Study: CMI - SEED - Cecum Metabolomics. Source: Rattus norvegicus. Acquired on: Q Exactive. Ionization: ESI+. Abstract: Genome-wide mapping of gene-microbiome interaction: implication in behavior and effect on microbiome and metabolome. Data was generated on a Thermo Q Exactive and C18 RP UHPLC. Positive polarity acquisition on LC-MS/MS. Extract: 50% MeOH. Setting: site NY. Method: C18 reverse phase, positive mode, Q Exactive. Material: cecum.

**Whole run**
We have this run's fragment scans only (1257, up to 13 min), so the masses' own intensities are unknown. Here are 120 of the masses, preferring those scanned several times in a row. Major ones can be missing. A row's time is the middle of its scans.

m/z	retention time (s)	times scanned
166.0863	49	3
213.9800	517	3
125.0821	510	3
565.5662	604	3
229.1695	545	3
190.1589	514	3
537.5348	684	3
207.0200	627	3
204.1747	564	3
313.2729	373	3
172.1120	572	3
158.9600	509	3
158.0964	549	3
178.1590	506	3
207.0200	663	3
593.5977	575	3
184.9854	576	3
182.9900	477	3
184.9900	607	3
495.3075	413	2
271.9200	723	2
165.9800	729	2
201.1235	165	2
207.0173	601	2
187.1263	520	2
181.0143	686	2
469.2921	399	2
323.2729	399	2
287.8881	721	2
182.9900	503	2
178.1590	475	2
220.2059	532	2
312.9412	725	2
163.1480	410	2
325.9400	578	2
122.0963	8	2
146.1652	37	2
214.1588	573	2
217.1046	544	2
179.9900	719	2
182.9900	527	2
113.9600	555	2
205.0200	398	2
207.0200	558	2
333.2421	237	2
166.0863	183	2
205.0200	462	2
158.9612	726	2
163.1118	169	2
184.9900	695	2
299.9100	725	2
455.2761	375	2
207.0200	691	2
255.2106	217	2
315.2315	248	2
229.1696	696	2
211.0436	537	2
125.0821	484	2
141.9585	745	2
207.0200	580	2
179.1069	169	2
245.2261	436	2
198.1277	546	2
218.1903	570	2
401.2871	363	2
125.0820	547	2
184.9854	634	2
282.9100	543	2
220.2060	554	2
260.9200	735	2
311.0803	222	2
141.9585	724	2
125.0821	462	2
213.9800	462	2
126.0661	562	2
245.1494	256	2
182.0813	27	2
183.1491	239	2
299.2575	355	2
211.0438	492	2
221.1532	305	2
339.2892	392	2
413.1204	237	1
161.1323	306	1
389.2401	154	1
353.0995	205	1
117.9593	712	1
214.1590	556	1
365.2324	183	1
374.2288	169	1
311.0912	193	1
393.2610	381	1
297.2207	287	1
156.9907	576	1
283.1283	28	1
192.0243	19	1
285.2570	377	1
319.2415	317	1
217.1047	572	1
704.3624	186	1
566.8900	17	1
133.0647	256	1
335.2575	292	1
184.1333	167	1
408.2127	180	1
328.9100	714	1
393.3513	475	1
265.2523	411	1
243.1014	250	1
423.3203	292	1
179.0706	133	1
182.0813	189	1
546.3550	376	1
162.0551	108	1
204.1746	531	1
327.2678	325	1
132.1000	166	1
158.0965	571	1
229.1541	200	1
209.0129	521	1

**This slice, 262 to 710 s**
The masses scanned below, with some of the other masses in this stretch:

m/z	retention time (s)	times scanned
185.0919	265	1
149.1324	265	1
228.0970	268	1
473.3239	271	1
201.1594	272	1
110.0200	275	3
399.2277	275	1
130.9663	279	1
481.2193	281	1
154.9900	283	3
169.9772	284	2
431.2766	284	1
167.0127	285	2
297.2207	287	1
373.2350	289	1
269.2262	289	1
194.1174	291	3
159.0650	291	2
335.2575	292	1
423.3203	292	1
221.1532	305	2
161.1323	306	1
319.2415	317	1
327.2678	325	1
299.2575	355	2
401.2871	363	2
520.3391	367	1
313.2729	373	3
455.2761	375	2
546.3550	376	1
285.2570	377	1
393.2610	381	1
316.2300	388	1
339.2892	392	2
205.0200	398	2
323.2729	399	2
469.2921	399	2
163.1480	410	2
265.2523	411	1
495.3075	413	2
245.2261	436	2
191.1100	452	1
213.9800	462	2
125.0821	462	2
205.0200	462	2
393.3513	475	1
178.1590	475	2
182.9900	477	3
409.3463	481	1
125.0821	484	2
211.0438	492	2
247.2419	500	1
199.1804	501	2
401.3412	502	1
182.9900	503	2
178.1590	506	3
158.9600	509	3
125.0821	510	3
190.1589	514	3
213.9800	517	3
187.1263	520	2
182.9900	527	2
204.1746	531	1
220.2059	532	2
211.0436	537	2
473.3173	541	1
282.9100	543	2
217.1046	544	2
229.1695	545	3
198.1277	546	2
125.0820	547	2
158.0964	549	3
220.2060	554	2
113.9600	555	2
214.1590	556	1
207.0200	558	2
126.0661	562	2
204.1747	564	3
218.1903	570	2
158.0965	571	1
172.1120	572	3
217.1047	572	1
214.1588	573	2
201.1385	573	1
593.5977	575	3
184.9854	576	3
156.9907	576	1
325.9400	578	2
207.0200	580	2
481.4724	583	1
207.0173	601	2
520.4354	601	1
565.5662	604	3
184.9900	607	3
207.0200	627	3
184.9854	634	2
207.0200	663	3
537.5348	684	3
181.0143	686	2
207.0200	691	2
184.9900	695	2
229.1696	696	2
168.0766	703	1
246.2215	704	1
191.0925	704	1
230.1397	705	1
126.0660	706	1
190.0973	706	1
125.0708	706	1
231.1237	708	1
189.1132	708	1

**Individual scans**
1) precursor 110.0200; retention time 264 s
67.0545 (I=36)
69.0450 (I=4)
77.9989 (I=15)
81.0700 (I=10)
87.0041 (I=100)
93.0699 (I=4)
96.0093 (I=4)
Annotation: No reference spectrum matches. No confident formula.

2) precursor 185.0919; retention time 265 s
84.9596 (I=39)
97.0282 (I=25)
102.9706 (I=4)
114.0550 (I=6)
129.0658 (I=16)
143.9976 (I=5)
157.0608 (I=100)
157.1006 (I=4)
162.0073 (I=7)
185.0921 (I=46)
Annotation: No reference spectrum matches. No confident formula. Neutral losses: C2H4 to 157.0608. By mass alone: 157.0608 C6H9N2O3+, 129.0658 C5H9N2O2+, 114.0550 C5H8NO2+, 97.0282 C5H5O2+.

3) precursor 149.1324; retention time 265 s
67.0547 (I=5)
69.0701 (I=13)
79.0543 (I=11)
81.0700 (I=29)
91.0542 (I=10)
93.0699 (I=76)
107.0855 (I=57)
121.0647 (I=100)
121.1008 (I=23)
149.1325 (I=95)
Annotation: Composition C11H17+; not identified further. Confidence 1.00.

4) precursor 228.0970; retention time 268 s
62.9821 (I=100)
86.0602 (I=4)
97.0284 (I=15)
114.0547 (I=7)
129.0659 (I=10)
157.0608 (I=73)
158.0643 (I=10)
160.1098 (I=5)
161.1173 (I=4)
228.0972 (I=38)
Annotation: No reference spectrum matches. No confident formula. By mass alone: 157.0608 C6H9N2O3+, 129.0659 C5H9N2O2+, 114.0547 C5H8NO2+, 97.0284 C5H5O2+.

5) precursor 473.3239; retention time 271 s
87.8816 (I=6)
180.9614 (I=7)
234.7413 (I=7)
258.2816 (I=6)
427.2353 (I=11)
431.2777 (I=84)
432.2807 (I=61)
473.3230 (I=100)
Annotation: Tentatively CC(C)OC(=O)CCC(C)C1CCC2C3C(O)CC4CC(O)CCC4(C)C3CC(O)C12C or a related isomer (C27H46O5, [M+Na]+). Confidence 0.50.
Chance of each structure for C27H46O5 [M+Na]+: CC(C)OC(=O)CCC(C)C1CCC2C3C(O)CC4CC(O)CCC4(C)C3CC(O)C12C: 21%; CC(C)OC(=O)CCC(C)C1CCC2C3C(O)C(O)C4CC(O)CCC4(C)C3CCC12C: 20%; CC(C)OC1CC2CC(O)CCC2(C)C2CC(O)C3(C)C(C(C)CCC(=O)O)CCC3C12: 4%; not listed: 55%

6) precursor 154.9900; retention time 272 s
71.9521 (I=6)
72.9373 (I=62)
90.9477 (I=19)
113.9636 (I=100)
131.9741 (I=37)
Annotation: Likely inorganic or metal-containing ion. Confidence 0.80.

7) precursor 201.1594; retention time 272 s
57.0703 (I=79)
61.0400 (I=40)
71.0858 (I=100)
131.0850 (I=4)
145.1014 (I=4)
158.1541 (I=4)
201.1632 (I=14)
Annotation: Likely formula C10H20N2O2 ([M+H]+, ion C10H21N2O2+). Confidence 0.89.

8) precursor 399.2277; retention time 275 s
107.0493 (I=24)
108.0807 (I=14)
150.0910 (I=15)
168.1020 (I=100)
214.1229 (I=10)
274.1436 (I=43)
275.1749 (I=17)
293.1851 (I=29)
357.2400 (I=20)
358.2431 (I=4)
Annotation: Likely formula C23H30N2O4 ([M+H]+, ion C23H31N2O4+). Confidence 0.83.

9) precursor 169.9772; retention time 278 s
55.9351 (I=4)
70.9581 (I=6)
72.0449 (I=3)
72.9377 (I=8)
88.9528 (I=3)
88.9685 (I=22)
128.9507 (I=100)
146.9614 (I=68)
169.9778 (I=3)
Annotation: Likely inorganic or metal-containing ion. Confidence 0.80.

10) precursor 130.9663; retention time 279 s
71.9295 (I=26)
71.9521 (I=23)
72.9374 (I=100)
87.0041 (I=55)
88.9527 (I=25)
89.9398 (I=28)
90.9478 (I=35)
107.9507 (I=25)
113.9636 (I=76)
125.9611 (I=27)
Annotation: Likely inorganic or metal-containing ion. Confidence 0.80.

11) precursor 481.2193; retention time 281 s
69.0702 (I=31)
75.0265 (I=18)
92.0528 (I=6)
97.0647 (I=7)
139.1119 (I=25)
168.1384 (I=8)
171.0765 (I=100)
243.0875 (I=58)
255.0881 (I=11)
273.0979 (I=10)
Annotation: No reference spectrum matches. No confident formula. By mass alone: 171.0765 C7H11N2O3+, 168.1384 C10H18NO+, 139.1119 C9H15O+, 97.0647 C6H9O+, 69.0702 C5H9+.

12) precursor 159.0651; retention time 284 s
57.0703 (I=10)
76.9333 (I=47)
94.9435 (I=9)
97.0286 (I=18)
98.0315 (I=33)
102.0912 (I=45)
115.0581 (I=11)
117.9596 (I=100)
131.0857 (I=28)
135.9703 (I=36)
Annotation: Likely inorganic or metal-containing ion. This scan alone may not settle the call. Confidence 0.78.

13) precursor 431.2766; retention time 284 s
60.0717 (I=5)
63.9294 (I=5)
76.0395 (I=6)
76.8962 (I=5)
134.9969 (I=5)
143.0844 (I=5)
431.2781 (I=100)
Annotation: Composition C24H40NaO5+; not identified further. This scan alone may not settle the call.

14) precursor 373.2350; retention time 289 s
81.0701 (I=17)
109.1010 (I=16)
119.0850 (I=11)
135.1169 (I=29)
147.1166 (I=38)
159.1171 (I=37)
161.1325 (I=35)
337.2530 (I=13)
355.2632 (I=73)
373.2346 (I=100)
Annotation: Tentative composition C21H34NaO4+. Confidence 0.50.
Chance of each structure for C21H34O4 [M+Na]+: Tetrahydrocorticosterone, CC12CC(O)C3C(CCC4CC(O)CCC43C)C1CCC2C(=O)CO: 38%; not listed: 62%

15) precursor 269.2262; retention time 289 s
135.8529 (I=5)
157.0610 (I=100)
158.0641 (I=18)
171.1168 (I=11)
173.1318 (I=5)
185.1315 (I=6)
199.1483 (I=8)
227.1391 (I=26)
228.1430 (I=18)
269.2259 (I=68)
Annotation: Tentative composition C20H29+. This scan alone may not settle the call. Much of the strong signal is not assigned to this ion.

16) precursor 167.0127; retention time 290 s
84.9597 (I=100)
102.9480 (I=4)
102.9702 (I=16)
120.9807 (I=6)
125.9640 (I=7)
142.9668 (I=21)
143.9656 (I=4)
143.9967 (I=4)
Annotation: Likely inorganic or metal-containing ion. Confidence 0.80.

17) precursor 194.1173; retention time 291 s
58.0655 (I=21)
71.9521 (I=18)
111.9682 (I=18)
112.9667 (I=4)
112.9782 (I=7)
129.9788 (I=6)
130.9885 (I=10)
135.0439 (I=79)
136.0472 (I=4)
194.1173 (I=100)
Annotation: Likely formula C11H16NO2 ([M]+, ion C11H16NO2+). Confidence 0.81.
Chance of each structure for C11H16NO2 [M]+: (4-carboxyphenyl)methyl-trimethylazanium, C[N+](C)(C)Cc1ccc(C(=O)O)cc1: 48%; (3-carboxyphenyl)methyl-trimethylazanium, C[N+](C)(C)Cc1cccc(C(=O)O)c1: 3%; not listed: 49%

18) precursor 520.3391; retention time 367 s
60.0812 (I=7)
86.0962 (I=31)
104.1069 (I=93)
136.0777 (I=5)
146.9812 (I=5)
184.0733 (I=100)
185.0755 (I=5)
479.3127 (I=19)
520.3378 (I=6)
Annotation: Tentatively the lipid LPC 18:2 (C26H50NO7P, [M+H]+). Confidence 0.56.

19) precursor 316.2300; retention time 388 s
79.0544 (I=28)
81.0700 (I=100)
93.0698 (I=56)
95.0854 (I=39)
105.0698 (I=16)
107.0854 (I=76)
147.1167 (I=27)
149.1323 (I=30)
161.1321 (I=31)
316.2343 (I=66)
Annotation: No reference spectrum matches. Formula candidates: C17H34NO2S+, score 0.39. By mass alone: 107.0854 C8H11+, 95.0854 C7H11+, 93.0698 C7H9+, 81.0700 C6H9+, 79.0544 C6H7+.

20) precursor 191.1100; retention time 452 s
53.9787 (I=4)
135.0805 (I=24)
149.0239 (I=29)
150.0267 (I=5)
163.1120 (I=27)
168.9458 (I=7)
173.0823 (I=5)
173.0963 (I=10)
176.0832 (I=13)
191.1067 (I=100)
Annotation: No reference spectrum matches. No confident formula.

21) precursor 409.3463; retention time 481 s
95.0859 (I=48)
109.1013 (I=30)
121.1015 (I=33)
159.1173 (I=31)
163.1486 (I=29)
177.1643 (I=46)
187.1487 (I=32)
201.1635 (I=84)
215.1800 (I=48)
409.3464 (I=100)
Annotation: Composition C29H45O+; not identified further. Confidence 1.00.

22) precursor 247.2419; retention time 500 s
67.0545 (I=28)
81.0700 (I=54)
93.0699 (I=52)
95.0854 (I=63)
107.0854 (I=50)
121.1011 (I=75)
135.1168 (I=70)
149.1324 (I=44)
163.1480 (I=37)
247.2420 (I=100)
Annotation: Composition C18H31+; not identified further. Confidence 1.00.

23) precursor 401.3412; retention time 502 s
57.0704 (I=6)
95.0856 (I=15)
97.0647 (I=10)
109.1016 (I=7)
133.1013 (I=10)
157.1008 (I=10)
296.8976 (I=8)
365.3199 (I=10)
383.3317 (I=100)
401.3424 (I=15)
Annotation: Composition C27H45O2+; not identified further. Confidence 1.00. Likely class: Steroids and steroid derivatives.

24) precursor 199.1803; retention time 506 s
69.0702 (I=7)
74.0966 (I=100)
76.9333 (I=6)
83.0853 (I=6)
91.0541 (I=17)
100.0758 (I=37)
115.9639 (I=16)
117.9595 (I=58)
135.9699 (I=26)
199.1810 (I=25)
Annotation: Likely formula C11H22N2O ([M+H]+, ion C11H23N2O+). Confidence 0.94.
Chance of each structure for C11H22N2O [M+H]+: 3-cyclohexyl-1,1-diethylurea, CCN(CC)C(=O)NC1CCCCC1: 38%; not listed: 62%

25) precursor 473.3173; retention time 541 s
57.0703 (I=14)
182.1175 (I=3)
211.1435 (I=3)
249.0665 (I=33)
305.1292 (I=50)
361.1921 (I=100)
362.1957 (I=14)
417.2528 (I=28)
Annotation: Likely formula C29H45O3P ([M+H]+, ion C29H46O3P+). Confidence 0.93. Likely class: Benzene and substituted derivatives.
Chance of each structure for C29H45O3P [M+H]+: CC(C)(C)c1ccc(OP(C)(=O)Oc2ccc(C(C)(C)C)cc2C(C)(C)C)c(C(C)(C)C)c1: 25%; bis(2,4-ditert-butylphenyl) methyl phosphite, COP(Oc1ccc(C(C)(C)C)cc1C(C)(C)C)Oc1ccc(C(C)(C)C)cc1C(C)(C)C: 14%; Cc1cc(C(C)(C)C)c(OP(O)Oc2ccc(C(C)(C)C)cc2C(C)(C)C)c(C(C)(C)C)c1: 11%; not listed: 50%

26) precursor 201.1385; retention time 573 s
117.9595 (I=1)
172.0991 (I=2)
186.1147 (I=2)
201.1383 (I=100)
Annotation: Likely formula C13H16N2 ([M+H]+, ion C13H17N2+). Confidence 0.91.
Chance of each structure for C13H16N2 [M+H]+: 3-ethyl-2,4-dimethyl-5-(1H-pyrrol-2-ylmethylidene)pyrrole, CCC1=C(C)C(=Cc2ccc[nH]2)N=C1C: 6%; 8-methyl-2-propylquinolin-4-amine, CCCc1cc(N)c2cccc(C)c2n1: 4%; not listed: 90%

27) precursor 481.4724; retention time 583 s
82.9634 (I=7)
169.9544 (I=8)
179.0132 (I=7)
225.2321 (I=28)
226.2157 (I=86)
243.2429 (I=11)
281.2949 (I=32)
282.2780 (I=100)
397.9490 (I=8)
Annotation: Likely formula C30H60N2O2 ([M+H]+, ion C30H61N2O2+). Confidence 0.94.
Chance of each structure for C30H60N2O2 [M+H]+: CCCCCCCCCCCCCCCC(=O)NCCNC(=O)CCCCCCCCCCC (in silico): 18%; not listed: 82%

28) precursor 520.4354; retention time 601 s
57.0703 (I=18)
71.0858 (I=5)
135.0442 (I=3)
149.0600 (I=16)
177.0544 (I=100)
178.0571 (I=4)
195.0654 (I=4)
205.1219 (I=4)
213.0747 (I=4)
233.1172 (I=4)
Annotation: Likely formula C32H54O4 ([M+NH4]+, ion C32H58NO4+). Confidence 0.97.

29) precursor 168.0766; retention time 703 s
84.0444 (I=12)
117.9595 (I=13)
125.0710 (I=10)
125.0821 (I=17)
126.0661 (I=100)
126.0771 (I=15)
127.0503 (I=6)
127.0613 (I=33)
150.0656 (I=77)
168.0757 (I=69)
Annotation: Likely formula C7H9N3O2 ([M+H]+, ion C7H10N3O2+). Confidence 0.97.
Chance of each structure for C7H9N3O2 [M+H]+: N-(6-methoxypyrimidin-4-yl)acetamide, COc1cc(NC(C)=O)ncn1: 9%; N-(4-methyl-6-oxo-1H-pyrimidin-2-yl)acetamide, CC(=O)Nc1nc(C)cc(=O)[nH]1: 4%; not listed: 87%

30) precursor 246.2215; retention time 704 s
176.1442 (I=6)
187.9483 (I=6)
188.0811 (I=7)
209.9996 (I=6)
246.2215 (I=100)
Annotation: Tentative composition C17H28N+.

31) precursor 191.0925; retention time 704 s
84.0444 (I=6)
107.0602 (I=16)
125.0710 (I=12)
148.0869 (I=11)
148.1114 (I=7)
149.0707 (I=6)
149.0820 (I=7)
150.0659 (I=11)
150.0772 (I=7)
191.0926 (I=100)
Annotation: Composition C9H11N4O+; not identified further. Confidence 1.00.

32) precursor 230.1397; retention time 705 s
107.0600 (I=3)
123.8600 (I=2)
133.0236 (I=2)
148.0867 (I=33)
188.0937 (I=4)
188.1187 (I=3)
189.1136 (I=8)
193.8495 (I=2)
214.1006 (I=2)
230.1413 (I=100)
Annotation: Likely formula C12H15N5 ([M+H]+, ion C12H16N5+). Confidence 0.91.
Chance of each structure for C12H15N5 [M+H]+: Cc1cc(Nc2cc(C)nc(C)n2)nc(C)n1: 32%; not listed: 68%

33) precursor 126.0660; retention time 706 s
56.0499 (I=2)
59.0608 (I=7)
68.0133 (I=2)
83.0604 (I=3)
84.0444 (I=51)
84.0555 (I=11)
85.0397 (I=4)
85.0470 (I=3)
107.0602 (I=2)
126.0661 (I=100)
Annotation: Likely formula C5H7N3O ([M+H]+, ion C5H8N3O+). Confidence 0.99.
Chance of each structure for C5H7N3O [M+H]+: 2-amino-4-hydroxy-6-methylpyrimidine, Cc1cc(O)nc(N)n1: 40%; not listed: 60%

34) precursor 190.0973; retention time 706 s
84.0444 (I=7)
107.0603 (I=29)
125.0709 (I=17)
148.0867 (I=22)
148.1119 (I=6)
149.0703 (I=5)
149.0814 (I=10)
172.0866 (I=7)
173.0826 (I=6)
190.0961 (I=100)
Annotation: Composition C10H12N3O+; not identified further. Confidence 1.00.

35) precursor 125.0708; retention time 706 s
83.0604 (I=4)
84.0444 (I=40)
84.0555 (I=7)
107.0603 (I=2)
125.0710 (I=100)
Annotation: Composition C6H9N2O+; not identified further. Confidence 1.00. Likely class: Diazines.

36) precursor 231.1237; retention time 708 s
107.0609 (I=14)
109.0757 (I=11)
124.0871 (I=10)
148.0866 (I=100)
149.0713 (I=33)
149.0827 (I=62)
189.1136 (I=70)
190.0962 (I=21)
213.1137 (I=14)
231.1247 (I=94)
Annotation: Composition C12H15N4O+; not identified further. Confidence 0.99.

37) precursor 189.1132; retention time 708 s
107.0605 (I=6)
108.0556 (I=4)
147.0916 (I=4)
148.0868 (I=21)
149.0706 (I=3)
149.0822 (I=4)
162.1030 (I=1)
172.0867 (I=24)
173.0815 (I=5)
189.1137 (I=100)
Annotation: Composition C10H13N4+; not identified further. Confidence 1.00.

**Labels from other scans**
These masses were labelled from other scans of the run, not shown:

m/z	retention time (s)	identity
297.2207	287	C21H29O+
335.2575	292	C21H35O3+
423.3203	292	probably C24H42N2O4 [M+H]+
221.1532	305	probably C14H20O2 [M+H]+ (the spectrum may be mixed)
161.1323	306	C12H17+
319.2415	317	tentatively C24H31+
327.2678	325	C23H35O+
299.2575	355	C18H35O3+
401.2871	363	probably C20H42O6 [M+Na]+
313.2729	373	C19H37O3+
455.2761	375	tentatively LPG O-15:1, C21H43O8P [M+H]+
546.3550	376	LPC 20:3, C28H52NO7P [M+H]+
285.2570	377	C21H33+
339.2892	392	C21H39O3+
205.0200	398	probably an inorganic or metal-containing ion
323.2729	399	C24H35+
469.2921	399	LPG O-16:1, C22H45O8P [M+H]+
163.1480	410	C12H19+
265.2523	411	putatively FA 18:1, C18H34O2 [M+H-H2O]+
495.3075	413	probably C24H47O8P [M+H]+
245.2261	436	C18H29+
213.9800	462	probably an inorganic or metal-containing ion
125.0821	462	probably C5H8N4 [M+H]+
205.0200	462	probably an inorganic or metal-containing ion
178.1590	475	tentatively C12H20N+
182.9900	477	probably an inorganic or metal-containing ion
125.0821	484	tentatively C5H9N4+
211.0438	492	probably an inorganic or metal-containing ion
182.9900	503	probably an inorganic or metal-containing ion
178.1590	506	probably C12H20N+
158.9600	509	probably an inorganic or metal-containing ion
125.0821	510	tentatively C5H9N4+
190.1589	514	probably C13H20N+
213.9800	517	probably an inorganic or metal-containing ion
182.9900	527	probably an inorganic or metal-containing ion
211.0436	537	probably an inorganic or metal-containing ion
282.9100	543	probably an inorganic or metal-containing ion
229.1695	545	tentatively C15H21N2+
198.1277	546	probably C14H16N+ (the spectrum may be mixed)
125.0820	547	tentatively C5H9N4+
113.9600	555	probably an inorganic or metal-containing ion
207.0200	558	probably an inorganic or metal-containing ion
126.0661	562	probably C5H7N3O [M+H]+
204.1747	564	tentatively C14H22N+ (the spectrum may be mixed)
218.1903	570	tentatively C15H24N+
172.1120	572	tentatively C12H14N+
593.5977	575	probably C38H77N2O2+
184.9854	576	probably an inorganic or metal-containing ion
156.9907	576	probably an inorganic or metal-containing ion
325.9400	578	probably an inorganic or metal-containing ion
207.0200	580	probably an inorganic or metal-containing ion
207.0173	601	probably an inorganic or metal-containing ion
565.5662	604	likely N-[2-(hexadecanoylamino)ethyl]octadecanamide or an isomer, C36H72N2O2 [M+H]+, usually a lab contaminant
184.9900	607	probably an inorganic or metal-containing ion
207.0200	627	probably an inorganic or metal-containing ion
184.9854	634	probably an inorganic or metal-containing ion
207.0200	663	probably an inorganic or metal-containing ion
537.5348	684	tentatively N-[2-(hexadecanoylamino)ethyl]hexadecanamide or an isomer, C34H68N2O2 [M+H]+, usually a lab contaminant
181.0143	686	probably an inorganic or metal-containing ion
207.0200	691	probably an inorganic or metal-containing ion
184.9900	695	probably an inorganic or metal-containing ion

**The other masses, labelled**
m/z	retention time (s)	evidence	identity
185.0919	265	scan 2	no label
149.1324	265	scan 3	C11H17+
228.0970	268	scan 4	no label
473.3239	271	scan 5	tentatively CC(C)OC(=O)CCC(C)C1CCC2C3C(O)CC4CC(O)CCC4(C)C3CC(O)C12C or an isomer, C27H46O5 [M+Na]+
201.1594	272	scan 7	probably C10H20N2O2 [M+H]+
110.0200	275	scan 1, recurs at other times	no label (perhaps background, or a peak's tail)
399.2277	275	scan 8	probably C23H30N2O4 [M+H]+
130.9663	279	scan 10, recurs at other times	probably an inorganic or metal-containing ion (perhaps background, or a peak's tail)
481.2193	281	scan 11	no label
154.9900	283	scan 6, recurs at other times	probably an inorganic or metal-containing ion (perhaps background, or a peak's tail)
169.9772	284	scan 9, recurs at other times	probably an inorganic or metal-containing ion (perhaps background, or a peak's tail)
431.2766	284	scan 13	probably C24H40NaO5+
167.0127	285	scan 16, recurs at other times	probably an inorganic or metal-containing ion (perhaps background, or a peak's tail)
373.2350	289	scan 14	tentatively C21H34NaO4+
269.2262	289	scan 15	tentatively C20H29+ (the spectrum may be mixed)
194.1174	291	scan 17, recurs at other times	probably C11H16NO2 [M]+ (perhaps background, or a peak's tail)
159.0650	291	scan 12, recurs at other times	probably an inorganic or metal-containing ion (perhaps background, or a peak's tail)
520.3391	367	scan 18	tentatively LPC 18:2, C26H50NO7P [M+H]+
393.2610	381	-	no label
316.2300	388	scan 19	no label
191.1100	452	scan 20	no label
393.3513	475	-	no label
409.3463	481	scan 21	C29H45O+
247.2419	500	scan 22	C18H31+
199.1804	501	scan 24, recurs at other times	probably C11H22N2O [M+H]+ (perhaps background, or a peak's tail)
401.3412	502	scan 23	C27H45O2+
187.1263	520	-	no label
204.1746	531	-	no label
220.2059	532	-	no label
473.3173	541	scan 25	probably C29H45O3P [M+H]+
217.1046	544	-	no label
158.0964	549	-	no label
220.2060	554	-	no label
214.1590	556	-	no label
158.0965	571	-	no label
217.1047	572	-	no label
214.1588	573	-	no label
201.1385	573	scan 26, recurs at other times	probably C13H16N2 [M+H]+ (perhaps background, or a peak's tail)
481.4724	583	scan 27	probably C30H60N2O2 [M+H]+
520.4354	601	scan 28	probably C32H54O4 [M+NH4]+
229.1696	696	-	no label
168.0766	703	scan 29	probably C7H9N3O2 [M+H]+
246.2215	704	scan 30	tentatively C17H28N+
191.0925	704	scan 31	C9H11N4O+
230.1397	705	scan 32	probably C12H15N5 [M+H]+
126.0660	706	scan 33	probably C5H7N3O [M+H]+
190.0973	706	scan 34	C10H12N3O+
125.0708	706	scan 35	C6H9N2O+
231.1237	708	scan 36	C12H15N4O+
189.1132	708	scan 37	C10H13N4+